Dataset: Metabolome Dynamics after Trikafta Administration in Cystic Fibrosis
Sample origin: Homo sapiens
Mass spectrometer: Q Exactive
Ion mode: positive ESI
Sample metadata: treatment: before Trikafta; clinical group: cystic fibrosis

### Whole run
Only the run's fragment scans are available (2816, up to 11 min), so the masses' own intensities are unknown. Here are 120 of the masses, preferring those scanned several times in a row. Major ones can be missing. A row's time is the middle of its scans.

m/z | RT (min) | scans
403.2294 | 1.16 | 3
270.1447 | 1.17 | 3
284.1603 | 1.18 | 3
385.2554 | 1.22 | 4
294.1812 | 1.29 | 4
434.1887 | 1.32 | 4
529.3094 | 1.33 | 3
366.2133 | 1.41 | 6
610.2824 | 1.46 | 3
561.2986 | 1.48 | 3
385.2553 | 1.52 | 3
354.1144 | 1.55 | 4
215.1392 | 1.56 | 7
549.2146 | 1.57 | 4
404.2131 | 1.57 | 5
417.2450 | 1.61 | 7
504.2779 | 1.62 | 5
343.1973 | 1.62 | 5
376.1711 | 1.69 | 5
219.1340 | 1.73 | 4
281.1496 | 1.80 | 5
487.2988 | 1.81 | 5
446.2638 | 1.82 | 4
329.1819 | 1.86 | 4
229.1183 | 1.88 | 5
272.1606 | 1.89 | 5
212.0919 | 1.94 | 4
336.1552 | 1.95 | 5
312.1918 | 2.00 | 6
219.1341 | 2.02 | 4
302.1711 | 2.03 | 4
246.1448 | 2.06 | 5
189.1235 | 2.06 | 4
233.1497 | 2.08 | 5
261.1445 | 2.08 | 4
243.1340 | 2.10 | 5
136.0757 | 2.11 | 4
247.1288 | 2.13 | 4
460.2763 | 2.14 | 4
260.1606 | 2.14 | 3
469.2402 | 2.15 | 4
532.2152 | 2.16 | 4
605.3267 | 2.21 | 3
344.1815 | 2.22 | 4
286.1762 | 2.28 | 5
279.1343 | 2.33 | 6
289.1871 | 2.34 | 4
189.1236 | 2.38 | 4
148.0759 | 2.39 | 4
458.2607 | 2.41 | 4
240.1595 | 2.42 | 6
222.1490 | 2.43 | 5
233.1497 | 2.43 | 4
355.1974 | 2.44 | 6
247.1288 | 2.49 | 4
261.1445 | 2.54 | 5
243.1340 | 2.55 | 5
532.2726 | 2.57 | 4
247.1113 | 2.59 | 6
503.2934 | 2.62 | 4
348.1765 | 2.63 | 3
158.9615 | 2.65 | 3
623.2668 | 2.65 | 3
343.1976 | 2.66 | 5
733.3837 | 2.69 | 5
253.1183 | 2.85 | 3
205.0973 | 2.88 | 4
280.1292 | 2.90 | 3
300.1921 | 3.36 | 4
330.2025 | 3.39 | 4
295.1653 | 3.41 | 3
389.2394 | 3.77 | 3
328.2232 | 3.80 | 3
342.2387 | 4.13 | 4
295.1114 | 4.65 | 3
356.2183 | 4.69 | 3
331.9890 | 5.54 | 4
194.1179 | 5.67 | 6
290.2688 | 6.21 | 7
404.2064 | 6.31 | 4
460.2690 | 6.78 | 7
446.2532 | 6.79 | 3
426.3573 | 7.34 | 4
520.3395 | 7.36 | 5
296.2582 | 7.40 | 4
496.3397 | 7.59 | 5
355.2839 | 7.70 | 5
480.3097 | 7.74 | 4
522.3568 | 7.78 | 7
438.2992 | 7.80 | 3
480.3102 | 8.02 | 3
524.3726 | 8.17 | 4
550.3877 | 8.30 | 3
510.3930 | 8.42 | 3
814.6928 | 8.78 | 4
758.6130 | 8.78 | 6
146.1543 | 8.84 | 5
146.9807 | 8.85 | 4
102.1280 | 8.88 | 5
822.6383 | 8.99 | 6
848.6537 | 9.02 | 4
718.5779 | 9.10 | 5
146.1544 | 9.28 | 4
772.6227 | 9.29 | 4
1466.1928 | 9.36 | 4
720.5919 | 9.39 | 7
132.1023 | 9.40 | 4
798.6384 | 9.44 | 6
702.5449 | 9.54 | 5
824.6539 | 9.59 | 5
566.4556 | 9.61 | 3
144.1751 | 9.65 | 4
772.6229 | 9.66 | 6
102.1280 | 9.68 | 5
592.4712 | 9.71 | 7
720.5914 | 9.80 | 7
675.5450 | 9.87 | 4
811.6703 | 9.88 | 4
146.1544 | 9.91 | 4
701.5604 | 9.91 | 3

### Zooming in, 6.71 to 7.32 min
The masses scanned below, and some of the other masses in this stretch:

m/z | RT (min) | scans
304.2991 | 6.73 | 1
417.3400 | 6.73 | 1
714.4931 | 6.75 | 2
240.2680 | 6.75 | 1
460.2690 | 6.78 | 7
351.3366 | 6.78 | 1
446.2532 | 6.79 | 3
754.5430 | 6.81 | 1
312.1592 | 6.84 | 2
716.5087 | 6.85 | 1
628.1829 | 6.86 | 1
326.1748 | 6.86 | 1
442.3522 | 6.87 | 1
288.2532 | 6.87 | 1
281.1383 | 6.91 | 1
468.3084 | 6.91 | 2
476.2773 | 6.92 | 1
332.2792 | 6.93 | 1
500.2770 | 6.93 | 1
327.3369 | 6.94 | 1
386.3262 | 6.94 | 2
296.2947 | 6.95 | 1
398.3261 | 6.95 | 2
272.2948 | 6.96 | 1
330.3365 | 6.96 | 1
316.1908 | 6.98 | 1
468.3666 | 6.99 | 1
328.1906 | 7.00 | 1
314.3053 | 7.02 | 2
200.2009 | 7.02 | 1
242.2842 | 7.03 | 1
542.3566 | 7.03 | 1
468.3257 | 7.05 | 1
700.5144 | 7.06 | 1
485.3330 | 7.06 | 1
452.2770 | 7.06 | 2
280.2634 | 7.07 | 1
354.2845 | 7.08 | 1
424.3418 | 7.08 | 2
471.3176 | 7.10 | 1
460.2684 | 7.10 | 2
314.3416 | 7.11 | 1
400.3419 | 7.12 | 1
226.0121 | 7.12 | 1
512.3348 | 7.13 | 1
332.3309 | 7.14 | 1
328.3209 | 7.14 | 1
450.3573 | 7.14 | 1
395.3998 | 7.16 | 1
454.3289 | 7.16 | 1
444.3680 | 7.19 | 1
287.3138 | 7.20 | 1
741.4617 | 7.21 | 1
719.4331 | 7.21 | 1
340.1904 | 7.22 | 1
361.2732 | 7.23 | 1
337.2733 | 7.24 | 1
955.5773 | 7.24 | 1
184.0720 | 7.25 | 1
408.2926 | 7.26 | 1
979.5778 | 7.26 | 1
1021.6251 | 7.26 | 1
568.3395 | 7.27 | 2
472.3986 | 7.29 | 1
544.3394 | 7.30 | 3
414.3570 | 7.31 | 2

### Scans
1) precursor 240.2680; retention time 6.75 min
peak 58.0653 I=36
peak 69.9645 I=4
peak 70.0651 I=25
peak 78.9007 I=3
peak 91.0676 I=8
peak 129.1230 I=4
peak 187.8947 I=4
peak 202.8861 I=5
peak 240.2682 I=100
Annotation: The ion is C16H34N+.
Annotated peaks:
- 240.2682 = C16H34N+ (precursor)
- 70.0651 = C4H8N+
- 58.0653 = C3H8N+

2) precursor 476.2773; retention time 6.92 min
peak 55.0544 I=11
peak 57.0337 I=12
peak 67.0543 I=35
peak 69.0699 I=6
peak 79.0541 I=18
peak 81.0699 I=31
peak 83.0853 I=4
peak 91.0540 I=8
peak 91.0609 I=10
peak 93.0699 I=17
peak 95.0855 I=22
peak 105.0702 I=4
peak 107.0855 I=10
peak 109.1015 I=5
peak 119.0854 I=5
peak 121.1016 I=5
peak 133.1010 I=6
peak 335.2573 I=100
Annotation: Lipid: LPE 18:3 (C23H42NO7P, [M+H]+). The chain is known only by its carbons and double bonds.
Annotated peaks:
- 335.2573 = C21H35O3+
- 133.1010 = C10H13+
- 121.1016 = C9H13+
- 119.0854 = C9H11+
- 109.1015 = C8H13+
- 107.0855 = C8H11+
- 105.0702 = C8H9+
- 95.0855 = C7H11+
- 93.0699 = C7H9+
- 91.0540 = C7H7+
- 83.0853 = C6H11+
- 81.0699 = C6H9+
- 79.0541 = C6H7+
- 69.0699 = C5H9+
- 67.0543 = C5H7+
- 57.0337 = C3H5O+
- 55.0544 = C4H7+

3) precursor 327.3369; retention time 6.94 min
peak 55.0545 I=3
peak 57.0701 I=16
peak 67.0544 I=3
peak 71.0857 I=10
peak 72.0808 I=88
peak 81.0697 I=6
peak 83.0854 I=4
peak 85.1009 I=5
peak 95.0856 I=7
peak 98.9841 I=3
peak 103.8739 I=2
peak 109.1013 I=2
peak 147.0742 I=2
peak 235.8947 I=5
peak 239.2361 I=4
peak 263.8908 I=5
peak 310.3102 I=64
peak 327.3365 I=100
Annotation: Likely formula C20H42N2O ([M+H]+, ion C20H43N2O+).
Annotated peaks:
- 327.3365 = C20H43N2O+ (precursor)
- 310.3102 = C20H40NO+
- 239.2361 = C16H31O+
- 95.0856 = C7H11+
- 85.1009 = C6H13+
- 83.0854 = C6H11+
- 81.0697 = C6H9+
- 72.0808 = C4H10N+
- 71.0857 = C5H11+
- 57.0701 = C4H9+

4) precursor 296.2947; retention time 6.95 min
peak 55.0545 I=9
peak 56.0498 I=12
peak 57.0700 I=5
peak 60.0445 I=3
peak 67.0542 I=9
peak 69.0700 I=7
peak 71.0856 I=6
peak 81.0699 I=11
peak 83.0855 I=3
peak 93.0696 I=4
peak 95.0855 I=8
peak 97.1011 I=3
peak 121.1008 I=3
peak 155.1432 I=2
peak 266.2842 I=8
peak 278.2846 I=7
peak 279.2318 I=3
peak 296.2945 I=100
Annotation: The ion is C19H38NO+.
Annotated peaks:
- 296.2945 = C19H38NO+ (precursor)
- 278.2846 = C19H36N+
- 266.2842 = C18H36N+
- 155.1432 = C10H19O+
- 121.1008 = C9H13+
- 97.1011 = C7H13+
- 95.0855 = C7H11+
- 93.0696 = C7H9+
- 83.0855 = C6H11+
- 81.0699 = C6H9+
- 71.0856 = C5H11+
- 69.0700 = C5H9+
- 67.0542 = C5H7+
- 60.0445 = C2H6NO+
- 57.0700 = C4H9+
- 56.0498 = C3H6N+
- 55.0545 = C4H7+

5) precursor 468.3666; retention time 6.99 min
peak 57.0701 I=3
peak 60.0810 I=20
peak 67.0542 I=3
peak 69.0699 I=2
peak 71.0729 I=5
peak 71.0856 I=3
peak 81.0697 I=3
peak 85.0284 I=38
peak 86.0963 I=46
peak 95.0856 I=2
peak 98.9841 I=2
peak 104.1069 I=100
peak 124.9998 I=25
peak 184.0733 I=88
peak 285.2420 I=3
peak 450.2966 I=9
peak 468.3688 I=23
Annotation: Fragments with one fitting formula: 104.1069 C5H14NO+, 86.0963 C5H12N+, 85.0284 C4H5O2+, 60.0810 C3H10N+. Formula: undetermined. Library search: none.

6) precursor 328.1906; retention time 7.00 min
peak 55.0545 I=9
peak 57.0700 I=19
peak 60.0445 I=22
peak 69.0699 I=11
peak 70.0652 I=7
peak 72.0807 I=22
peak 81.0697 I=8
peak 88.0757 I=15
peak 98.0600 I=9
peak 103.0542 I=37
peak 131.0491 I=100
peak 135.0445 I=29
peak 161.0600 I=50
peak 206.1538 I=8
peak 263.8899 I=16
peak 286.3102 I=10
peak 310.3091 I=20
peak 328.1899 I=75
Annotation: The ion is C20H26NO3+. Class: Benzodioxoles.
Annotated peaks:
- 328.1899 = C20H26NO3+ (precursor)
- 206.1538 = C13H20NO+
- 161.0600 = C10H9O2+
- 135.0445 = C8H7O2+
- 131.0491 = C9H7O+
- 103.0542 = C8H7+
- 98.0600 = C5H8NO+
- 88.0757 = C4H10NO+
- 81.0697 = C6H9+
- 72.0807 = C4H10N+
- 70.0652 = C4H8N+
- 69.0699 = C5H9+
- 60.0445 = C2H6NO+
- 57.0700 = C4H9+
- 55.0545 = C4H7+

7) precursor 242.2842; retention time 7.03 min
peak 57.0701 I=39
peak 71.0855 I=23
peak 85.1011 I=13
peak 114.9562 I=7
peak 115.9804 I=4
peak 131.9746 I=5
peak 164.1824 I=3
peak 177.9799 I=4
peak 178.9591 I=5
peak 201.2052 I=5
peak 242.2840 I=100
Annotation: The ion is C16H36N+. Class: Organonitrogen compounds.
Annotated peaks:
- 242.2840 = C16H36N+ (precursor)
- 85.1011 = C6H13+
- 71.0855 = C5H11+
- 57.0701 = C4H9+

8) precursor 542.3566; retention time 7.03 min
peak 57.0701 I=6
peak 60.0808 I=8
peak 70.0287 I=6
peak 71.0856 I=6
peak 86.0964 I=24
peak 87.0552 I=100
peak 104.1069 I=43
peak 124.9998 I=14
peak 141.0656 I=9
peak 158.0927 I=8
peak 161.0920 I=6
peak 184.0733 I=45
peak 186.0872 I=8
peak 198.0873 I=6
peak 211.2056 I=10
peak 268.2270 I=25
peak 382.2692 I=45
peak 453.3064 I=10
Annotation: Fragments with one fitting formula: 161.0920 C6H13N2O3+, 141.0656 C6H9N2O2+, 104.1069 C5H14NO+, 87.0552 C3H7N2O+, 86.0964 C5H12N+, 71.0856 C5H11+, 70.0287 C3H4NO+, 60.0808 C3H10N+, 57.0701 C4H9+. Formula: undetermined. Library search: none.

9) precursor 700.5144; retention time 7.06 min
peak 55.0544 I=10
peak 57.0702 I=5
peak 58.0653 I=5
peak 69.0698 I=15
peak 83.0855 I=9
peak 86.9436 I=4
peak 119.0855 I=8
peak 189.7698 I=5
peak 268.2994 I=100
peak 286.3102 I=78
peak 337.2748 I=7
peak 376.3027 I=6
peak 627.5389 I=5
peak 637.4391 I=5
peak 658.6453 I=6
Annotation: Tentative formulas, best first: C42H70NO7+ 0.75. The first would be C42H69NO7 as [M+H]+. Assuming C42H70NO7+: fragments: 337.2748 C21H37O3+, 286.3102 C18H40NO+, 268.2994 C18H38N+, 119.0855 C9H11+, 83.0855 C6H11+, 69.0698 C5H9+, 58.0653 C3H8N+, 57.0702 C4H9+, 55.0544 C4H7+. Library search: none.

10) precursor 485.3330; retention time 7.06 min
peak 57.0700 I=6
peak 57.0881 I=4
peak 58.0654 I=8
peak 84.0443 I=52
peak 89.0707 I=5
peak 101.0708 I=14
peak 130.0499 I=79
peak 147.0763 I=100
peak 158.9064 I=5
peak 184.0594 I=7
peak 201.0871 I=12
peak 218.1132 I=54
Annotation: The ion is C24H45N4O6+. Class: Carboxylic acids and derivatives.
Annotated peaks:
- 218.1132 = C8H16N3O4+
- 201.0871 = C8H13N2O4+
- 147.0763 = C5H11N2O3+
- 130.0499 = C5H8NO3+
- 101.0708 = C4H9N2O+
- 89.0707 = C3H9N2O+
- 84.0443 = C4H6NO+
- 58.0654 = C3H8N+
- 57.0700 = C4H9+

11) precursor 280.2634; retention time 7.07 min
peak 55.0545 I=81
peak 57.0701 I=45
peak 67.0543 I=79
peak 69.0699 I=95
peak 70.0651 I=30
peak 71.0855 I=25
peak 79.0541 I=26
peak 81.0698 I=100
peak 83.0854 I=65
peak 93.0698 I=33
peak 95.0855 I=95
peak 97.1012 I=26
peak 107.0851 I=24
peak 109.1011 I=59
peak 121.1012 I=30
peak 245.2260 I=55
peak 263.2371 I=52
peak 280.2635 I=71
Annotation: A weak lead: FA 18:2 amide, C18H33NO, [M+H]+.
Annotated peaks:
- 280.2635 = C18H34NO+ (precursor)
- 263.2371 = C18H31O+
- 245.2260 = C18H29+
- 121.1012 = C9H13+
- 109.1011 = C8H13+
- 107.0851 = C8H11+
- 97.1012 = C7H13+
- 95.0855 = C7H11+
- 93.0698 = C7H9+
- 83.0854 = C6H11+
- 81.0698 = C6H9+
- 79.0541 = C6H7+
- 71.0855 = C5H11+
- 70.0651 = C4H8N+
- 69.0699 = C5H9+
- 67.0543 = C5H7+
- 57.0701 = C4H9+
- 55.0545 = C4H7+

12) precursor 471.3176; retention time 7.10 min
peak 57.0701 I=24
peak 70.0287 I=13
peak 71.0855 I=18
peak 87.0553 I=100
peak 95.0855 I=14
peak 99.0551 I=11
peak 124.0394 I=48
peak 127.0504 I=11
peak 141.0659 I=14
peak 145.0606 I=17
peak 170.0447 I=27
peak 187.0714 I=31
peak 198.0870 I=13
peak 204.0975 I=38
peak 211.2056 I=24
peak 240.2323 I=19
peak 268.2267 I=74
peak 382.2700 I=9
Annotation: Likely formula C23H42N4O6 ([M+H]+, ion C23H43N4O6+).
Possible structures for C23H42N4O6 [M+H]+ (probability):
- CCCCCCCCCCCCCC(=O)NCC(=O)NC(CC(N)=O)C(=O)NC(C)C(=O)O (in silico): 0.18
- other: 0.82
Annotated peaks:
- 382.2700 = C20H36N3O4+
- 268.2267 = C16H30NO2+
- 240.2323 = C15H30NO+
- 211.2056 = C14H27O+
- 204.0975 = C7H14N3O4+
- 198.0870 = C8H12N3O3+
- 187.0714 = C7H11N2O4+
- 170.0447 = C7H8NO4+
- 145.0606 = C5H9N2O3+
- 141.0659 = C6H9N2O2+
- 127.0504 = C5H7N2O2+
- 124.0394 = C6H6NO2+
- 99.0551 = C4H7N2O+
- 95.0855 = C7H11+
- 87.0553 = C3H7N2O+
- 71.0855 = C5H11+
- 70.0287 = C3H4NO+
- 57.0701 = C4H9+

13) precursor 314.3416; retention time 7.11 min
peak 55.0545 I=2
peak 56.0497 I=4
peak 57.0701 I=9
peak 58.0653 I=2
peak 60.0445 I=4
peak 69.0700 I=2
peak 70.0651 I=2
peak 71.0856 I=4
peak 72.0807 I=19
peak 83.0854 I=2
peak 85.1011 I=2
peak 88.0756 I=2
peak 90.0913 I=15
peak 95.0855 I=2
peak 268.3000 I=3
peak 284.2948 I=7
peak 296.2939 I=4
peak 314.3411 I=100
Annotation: Tentatively hexadecyl-(2-hydroxyethyl)-dimethylazanium, CCCCCCCCCCCCCCCC[N+](C)(C)CCO or a related isomer (C20H44NO, [M]+).
Annotated peaks:
- 314.3411 = C20H44NO+ (precursor)
- 284.2948 = C18H38NO+
- 268.3000 = C18H38N+
- 95.0855 = C7H11+
- 90.0913 = C4H12NO+
- 88.0756 = C4H10NO+
- 85.1011 = C6H13+
- 83.0854 = C6H11+
- 72.0807 = C4H10N+
- 71.0856 = C5H11+
- 70.0651 = C4H8N+
- 69.0700 = C5H9+
- 60.0445 = C2H6NO+
- 58.0653 = C3H8N+
- 57.0701 = C4H9+
- 56.0497 = C3H6N+
- 55.0545 = C4H7+

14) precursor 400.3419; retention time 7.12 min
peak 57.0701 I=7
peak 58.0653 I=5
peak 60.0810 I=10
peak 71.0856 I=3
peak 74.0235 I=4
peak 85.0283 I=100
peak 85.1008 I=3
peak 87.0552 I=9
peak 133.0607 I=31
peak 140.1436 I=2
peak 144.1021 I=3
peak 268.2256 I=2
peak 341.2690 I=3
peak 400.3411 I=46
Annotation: Fragments are those of a acylcarnitine. Mass fits CAR 16:0, C23H45NO4, as [M+H]+. The spectrum gives chain length, not branching or attachment site.
Annotated peaks:
- 400.3411 = C23H46NO4+ (precursor)
- 85.0283 = C4H5O2+
- 74.0235 = C2H4NO2+
- 60.0810 = C3H10N+
- 58.0653 = C3H8N+
- 57.0701 = C4H9+

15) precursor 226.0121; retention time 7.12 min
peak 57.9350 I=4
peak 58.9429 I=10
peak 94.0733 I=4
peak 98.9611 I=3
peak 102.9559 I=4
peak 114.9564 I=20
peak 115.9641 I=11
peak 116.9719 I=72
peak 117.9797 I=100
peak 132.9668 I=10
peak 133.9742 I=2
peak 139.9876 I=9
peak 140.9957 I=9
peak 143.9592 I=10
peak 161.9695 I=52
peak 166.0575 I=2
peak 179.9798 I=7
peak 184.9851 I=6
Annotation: Likely inorganic or metal-containing ion.

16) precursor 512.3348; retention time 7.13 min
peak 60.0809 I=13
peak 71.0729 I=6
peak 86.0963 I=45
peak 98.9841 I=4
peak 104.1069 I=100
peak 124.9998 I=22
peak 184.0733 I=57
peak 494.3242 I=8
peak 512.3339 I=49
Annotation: A weak lead: LPC 16:0;O, C24H50NO8P, [M+H]+.
Annotated peaks:
- 512.3339 = C24H51NO8P+ (precursor)
- 494.3242 = C24H49NO7P+
- 184.0733 = C5H15NO4P+
- 124.9998 = C2H6O4P+
- 104.1069 = C5H14NO+
- 86.0963 = C5H12N+
- 60.0809 = C3H10N+

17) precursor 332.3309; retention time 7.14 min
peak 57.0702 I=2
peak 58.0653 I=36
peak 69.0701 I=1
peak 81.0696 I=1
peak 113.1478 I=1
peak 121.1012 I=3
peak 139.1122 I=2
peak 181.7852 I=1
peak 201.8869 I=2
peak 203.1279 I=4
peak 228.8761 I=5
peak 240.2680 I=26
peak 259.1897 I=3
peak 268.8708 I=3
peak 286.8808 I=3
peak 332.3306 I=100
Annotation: Likely Benzyl-dimethyl-tetradecylammonium, CCCCCCCCCCCCCC[N+](C)(C)Cc1ccccc1 or a close isomer (C23H42N, [M]+).
Annotated peaks:
- 332.3306 = C23H42N+ (precursor)
- 240.2680 = C16H34N+
- 121.1012 = C9H13+
- 69.0701 = C5H9+
- 58.0653 = C3H8N+
- 57.0702 = C4H9+

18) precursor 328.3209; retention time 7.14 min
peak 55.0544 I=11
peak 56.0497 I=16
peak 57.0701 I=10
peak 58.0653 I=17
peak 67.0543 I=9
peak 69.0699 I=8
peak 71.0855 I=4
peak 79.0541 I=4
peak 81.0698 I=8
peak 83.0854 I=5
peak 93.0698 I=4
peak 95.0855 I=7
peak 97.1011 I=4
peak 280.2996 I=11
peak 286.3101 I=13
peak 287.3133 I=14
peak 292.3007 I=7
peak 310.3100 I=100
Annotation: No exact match. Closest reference: SPB 17:1;O2 ([M+H]+ 286.2741), shifted by +42.0470 (+C3H6). That gives C20H41NO2 ([M+H]+). The scaffold is a hypothesis.
Annotated peaks:
- 310.3100 = C20H40NO+
- 292.3007 = C20H38N+
- 280.2996 = C19H38N+
- 97.1011 = C7H13+
- 95.0855 = C7H11+
- 93.0698 = C7H9+
- 83.0854 = C6H11+
- 81.0698 = C6H9+
- 79.0541 = C6H7+
- 71.0855 = C5H11+
- 69.0699 = C5H9+
- 67.0543 = C5H7+
- 57.0701 = C4H9+
- 56.0497 = C3H6N+
- 55.0544 = C4H7+

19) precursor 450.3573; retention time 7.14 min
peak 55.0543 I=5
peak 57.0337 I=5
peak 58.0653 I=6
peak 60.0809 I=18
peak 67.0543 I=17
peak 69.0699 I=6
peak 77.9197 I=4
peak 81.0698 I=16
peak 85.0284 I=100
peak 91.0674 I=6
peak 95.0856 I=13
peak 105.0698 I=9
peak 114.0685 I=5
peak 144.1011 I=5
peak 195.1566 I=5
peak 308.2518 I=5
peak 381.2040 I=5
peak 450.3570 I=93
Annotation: The ion is C27H48NO4+.
Annotated peaks:
- 450.3570 = C27H48NO4+ (precursor)
- 144.1011 = C7H14NO2+
- 105.0698 = C8H9+
- 95.0856 = C7H11+
- 85.0284 = C4H5O2+
- 81.0698 = C6H9+
- 69.0699 = C5H9+
- 67.0543 = C5H7+
- 60.0809 = C3H10N+
- 58.0653 = C3H8N+
- 57.0337 = C3H5O+
- 55.0543 = C4H7+

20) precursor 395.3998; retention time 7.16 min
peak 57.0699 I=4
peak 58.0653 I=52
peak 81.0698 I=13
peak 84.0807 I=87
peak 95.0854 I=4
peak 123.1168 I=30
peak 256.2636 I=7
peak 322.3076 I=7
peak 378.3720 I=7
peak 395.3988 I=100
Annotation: Likely N-(2,2,6,6-tetramethylpiperidin-4-yl)hexadecanamide, CCCCCCCCCCCCCCCC(=O)NC1CC(C)(C)NC(C)(C)C1 or a close isomer (C25H50N2O, [M+H]+).
Annotated peaks:
- 395.3988 = C25H51N2O+ (precursor)
- 378.3720 = C25H48NO+
- 256.2636 = C16H34NO+
- 123.1168 = C9H15+
- 95.0854 = C7H11+
- 84.0807 = C5H10N+
- 81.0698 = C6H9+
- 58.0653 = C3H8N+
- 57.0699 = C4H9+

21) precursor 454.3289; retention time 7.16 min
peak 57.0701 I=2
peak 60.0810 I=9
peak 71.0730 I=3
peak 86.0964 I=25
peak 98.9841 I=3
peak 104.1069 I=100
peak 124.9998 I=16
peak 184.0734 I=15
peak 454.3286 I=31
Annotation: Likely the lipid LPC O-14:0 (C22H48NO6P, [M+H]+).
Annotated peaks:
- 454.3286 = C22H49NO6P+ (precursor)
- 184.0734 = C5H15NO4P+
- 124.9998 = C2H6O4P+
- 104.1069 = C5H14NO+
- 86.0964 = C5H12N+
- 60.0810 = C3H10N+

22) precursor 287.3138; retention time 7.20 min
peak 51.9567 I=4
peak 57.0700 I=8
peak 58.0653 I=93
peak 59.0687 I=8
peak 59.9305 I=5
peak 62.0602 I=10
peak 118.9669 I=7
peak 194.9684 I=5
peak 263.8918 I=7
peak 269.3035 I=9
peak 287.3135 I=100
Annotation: Fragments with one fitting formula: 62.0602 C2H8NO+, 58.0653 C3H8N+, 57.0700 C4H9+. Formula: undetermined. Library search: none.

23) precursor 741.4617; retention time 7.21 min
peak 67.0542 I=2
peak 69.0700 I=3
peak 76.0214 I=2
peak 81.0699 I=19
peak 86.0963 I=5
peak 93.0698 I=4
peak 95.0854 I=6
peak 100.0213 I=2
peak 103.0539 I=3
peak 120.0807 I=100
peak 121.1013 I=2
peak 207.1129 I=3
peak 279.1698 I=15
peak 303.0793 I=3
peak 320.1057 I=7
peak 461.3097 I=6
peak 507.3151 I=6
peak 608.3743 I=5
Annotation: Fragments with one fitting formula: 120.0807 C8H10N+, 95.0854 C7H11+, 81.0699 C6H9+. Formula: undetermined. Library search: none.

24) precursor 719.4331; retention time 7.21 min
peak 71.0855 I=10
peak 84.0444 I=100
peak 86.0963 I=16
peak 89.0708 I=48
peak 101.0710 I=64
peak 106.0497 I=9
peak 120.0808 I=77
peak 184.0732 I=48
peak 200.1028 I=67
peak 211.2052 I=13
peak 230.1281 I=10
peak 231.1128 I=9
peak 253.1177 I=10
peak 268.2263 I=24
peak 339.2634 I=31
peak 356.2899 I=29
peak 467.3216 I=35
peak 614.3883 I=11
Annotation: Fragments with one fitting formula: 120.0808 C8H10N+, 106.0497 C3H8NO3+, 101.0710 C4H9N2O+, 89.0708 C3H9N2O+, 86.0963 C5H12N+, 84.0444 C4H6NO+, 71.0855 C5H11+. Formula: undetermined. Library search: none.

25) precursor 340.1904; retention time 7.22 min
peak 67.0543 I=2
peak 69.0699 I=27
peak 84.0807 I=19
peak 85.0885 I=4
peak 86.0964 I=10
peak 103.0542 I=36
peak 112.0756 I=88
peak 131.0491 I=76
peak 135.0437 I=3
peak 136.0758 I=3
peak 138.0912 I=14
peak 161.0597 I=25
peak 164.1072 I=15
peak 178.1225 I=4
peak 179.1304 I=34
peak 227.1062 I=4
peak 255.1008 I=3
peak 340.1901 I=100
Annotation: The ion is C21H26NO3+.
Annotated peaks:
- 340.1901 = C21H26NO3+ (precursor)
- 227.1062 = C15H15O2+
- 179.1304 = C11H17NO+•
- 178.1225 = C11H16NO+
- 164.1072 = C10H14NO+
- 161.0597 = C10H9O2+
- 138.0912 = C8H12NO+
- 131.0491 = C9H7O+
- 112.0756 = C6H10NO+
- 103.0542 = C8H7+
- 86.0964 = C5H12N+
- 84.0807 = C5H10N+
- 69.0699 = C5H9+

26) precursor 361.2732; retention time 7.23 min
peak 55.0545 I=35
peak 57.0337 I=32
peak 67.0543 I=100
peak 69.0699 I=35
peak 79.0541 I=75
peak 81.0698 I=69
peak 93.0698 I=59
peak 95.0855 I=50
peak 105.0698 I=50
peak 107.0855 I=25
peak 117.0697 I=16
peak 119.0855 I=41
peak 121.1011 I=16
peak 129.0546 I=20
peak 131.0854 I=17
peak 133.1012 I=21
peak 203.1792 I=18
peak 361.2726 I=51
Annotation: The ion is C23H37O3+.
Annotated peaks:
- 361.2726 = C23H37O3+ (precursor)
- 203.1792 = C15H23+
- 133.1012 = C10H13+
- 131.0854 = C10H11+
- 129.0546 = C6H9O3+
- 121.1011 = C9H13+
- 119.0855 = C9H11+
- 117.0697 = C9H9+
- 107.0855 = C8H11+
- 105.0698 = C8H9+
- 95.0855 = C7H11+
- 93.0698 = C7H9+
- 81.0698 = C6H9+
- 79.0541 = C6H7+
- 69.0699 = C5H9+
- 67.0543 = C5H7+
- 57.0337 = C3H5O+
- 55.0545 = C4H7+

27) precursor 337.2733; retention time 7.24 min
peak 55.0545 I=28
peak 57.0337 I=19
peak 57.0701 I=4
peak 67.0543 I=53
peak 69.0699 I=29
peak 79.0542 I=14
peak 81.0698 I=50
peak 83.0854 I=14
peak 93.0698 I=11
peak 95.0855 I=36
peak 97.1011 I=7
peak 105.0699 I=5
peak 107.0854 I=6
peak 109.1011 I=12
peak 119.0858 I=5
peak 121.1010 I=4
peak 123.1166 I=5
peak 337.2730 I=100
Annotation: The ion is C21H37O3+.
Annotated peaks:
- 337.2730 = C21H37O3+ (precursor)
- 123.1166 = C9H15+
- 121.1010 = C9H13+
- 119.0858 = C9H11+
- 109.1011 = C8H13+
- 107.0854 = C8H11+
- 105.0699 = C8H9+
- 97.1011 = C7H13+
- 95.0855 = C7H11+
- 93.0698 = C7H9+
- 83.0854 = C6H11+
- 81.0698 = C6H9+
- 79.0542 = C6H7+
- 69.0699 = C5H9+
- 67.0543 = C5H7+
- 57.0701 = C4H9+
- 57.0337 = C3H5O+
- 55.0545 = C4H7+

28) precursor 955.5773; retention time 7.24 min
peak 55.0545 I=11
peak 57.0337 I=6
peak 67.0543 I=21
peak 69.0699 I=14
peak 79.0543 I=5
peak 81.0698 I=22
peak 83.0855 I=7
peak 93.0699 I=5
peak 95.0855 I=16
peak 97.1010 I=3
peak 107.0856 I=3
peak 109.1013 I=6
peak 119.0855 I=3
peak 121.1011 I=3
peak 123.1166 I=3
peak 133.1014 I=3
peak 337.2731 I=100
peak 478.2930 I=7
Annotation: Tentative composition C46H89N2O14P2+. Class: Glycerophospholipids.
Annotated peaks:
- 337.2731 = C21H37O3+
- 109.1013 = C8H13+
- 95.0855 = C7H11+
- 93.0699 = C7H9+
- 83.0855 = C6H11+
- 81.0698 = C6H9+
- 79.0543 = C6H7+
- 69.0699 = C5H9+
- 67.0543 = C5H7+
- 57.0337 = C3H5O+
- 55.0545 = C4H7+

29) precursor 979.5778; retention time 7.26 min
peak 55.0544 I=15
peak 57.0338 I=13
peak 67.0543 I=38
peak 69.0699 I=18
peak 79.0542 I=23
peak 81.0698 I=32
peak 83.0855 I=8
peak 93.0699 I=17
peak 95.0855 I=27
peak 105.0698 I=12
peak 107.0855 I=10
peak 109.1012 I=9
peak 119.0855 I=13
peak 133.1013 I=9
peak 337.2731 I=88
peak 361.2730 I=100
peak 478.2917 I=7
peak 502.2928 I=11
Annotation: Fragments with one fitting formula: 133.1013 C10H13+, 119.0855 C9H11+, 109.1012 C8H13+, 107.0855 C8H11+, 105.0698 C8H9+, 95.0855 C7H11+, 93.0699 C7H9+, 83.0855 C6H11+, 81.0698 C6H9+, 79.0542 C6H7+, 69.0699 C5H9+, 67.0543 C5H7+, 57.0338 C3H5O+, 55.0544 C4H7+. Formula: undetermined. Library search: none.

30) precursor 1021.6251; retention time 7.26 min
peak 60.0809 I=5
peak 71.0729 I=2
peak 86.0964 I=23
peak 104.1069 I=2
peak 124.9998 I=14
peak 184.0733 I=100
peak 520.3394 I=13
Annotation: Fragments with one fitting formula: 86.0964 C5H12N+, 60.0809 C3H10N+. Formula: undetermined. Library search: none.

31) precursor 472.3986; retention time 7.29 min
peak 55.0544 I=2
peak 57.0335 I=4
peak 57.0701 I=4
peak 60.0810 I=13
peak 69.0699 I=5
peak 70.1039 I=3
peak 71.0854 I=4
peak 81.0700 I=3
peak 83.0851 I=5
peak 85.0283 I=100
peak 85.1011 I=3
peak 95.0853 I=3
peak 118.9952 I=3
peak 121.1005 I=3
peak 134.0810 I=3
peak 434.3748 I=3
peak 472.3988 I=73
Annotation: CAR 20:0;O, C27H53NO5, [M+H]+; acylcarnitine by its class-specific fragments.
Annotated peaks:
- 472.3988 = C27H54NO5+ (precursor)
- 85.0283 = C4H5O2+
- 83.0851 = C6H11+
- 69.0699 = C5H9+
- 60.0810 = C3H10N+
- 57.0701 = C4H9+

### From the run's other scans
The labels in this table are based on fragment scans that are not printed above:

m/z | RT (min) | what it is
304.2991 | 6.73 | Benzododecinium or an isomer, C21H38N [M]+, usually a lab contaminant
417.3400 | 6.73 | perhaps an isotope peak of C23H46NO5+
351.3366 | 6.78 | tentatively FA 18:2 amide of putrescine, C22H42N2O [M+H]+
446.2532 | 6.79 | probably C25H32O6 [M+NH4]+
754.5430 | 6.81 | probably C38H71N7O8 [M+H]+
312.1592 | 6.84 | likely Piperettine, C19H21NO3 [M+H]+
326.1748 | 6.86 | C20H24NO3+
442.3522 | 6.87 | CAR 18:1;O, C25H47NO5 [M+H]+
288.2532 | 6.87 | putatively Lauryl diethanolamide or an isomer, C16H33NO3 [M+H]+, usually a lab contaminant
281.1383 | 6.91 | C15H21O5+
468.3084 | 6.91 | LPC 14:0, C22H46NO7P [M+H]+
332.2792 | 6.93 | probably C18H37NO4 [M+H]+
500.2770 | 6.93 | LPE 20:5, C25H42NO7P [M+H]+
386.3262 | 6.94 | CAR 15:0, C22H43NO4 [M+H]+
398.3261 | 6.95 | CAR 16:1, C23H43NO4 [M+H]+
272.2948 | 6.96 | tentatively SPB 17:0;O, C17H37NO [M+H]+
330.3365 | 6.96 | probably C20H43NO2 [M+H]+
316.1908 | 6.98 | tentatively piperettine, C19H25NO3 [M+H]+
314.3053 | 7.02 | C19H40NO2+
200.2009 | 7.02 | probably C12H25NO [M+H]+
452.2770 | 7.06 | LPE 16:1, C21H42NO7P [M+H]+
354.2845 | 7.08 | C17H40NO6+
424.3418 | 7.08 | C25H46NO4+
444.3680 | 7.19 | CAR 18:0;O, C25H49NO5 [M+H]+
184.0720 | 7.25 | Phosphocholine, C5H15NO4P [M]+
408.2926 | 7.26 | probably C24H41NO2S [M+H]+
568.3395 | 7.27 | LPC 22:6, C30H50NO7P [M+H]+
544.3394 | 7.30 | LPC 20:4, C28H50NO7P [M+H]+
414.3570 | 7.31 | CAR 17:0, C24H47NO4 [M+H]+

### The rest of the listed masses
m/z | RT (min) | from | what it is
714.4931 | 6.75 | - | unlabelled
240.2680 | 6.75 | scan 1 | C16H34N+
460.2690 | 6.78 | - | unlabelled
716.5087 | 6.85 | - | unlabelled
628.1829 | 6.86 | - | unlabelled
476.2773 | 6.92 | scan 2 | LPE 18:3, C23H42NO7P [M+H]+
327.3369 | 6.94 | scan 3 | probably C20H42N2O [M+H]+
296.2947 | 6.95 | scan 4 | C19H38NO+
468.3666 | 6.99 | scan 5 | unlabelled
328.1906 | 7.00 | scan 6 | C20H26NO3+
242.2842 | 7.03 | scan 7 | C16H36N+
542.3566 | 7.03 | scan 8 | unlabelled
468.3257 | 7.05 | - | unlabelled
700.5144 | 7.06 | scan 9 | unlabelled
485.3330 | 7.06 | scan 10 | C24H45N4O6+
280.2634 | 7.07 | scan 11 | tentatively FA 18:2 amide, C18H33NO [M+H]+
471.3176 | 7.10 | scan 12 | probably C23H42N4O6 [M+H]+
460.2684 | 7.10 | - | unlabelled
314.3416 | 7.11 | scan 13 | tentatively hexadecyl-(2-hydroxyethyl)-dimethylazanium or an isomer, C20H44NO [M]+, usually a lab contaminant
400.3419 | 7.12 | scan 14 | CAR 16:0, C23H45NO4 [M+H]+
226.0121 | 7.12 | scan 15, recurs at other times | probably an inorganic or metal-containing ion (perhaps background, or a peak's tail)
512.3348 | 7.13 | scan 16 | tentatively LPC 16:0;O, C24H50NO8P [M+H]+
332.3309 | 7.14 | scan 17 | likely Benzyl-dimethyl-tetradecylammonium or an isomer, C23H42N [M]+, usually a lab contaminant
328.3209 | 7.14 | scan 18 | probably C20H41NO2 [M+H]+
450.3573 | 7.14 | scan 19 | C27H48NO4+
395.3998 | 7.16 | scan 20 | likely N-(2,2,6,6-tetramethylpiperidin-4-yl)hexadecanamide or an isomer, C25H50N2O [M+H]+, usually a lab contaminant
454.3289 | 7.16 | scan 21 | likely LPC O-14:0, C22H48NO6P [M+H]+
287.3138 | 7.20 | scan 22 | unlabelled
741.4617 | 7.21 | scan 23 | unlabelled
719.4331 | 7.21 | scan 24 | unlabelled
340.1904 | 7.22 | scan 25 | C21H26NO3+
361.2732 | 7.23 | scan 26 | C23H37O3+
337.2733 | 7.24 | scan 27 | C21H37O3+
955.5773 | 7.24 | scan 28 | tentatively C46H89N2O14P2+
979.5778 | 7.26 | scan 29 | unlabelled
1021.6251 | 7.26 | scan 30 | unlabelled
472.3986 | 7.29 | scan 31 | CAR 20:0;O, C27H53NO5 [M+H]+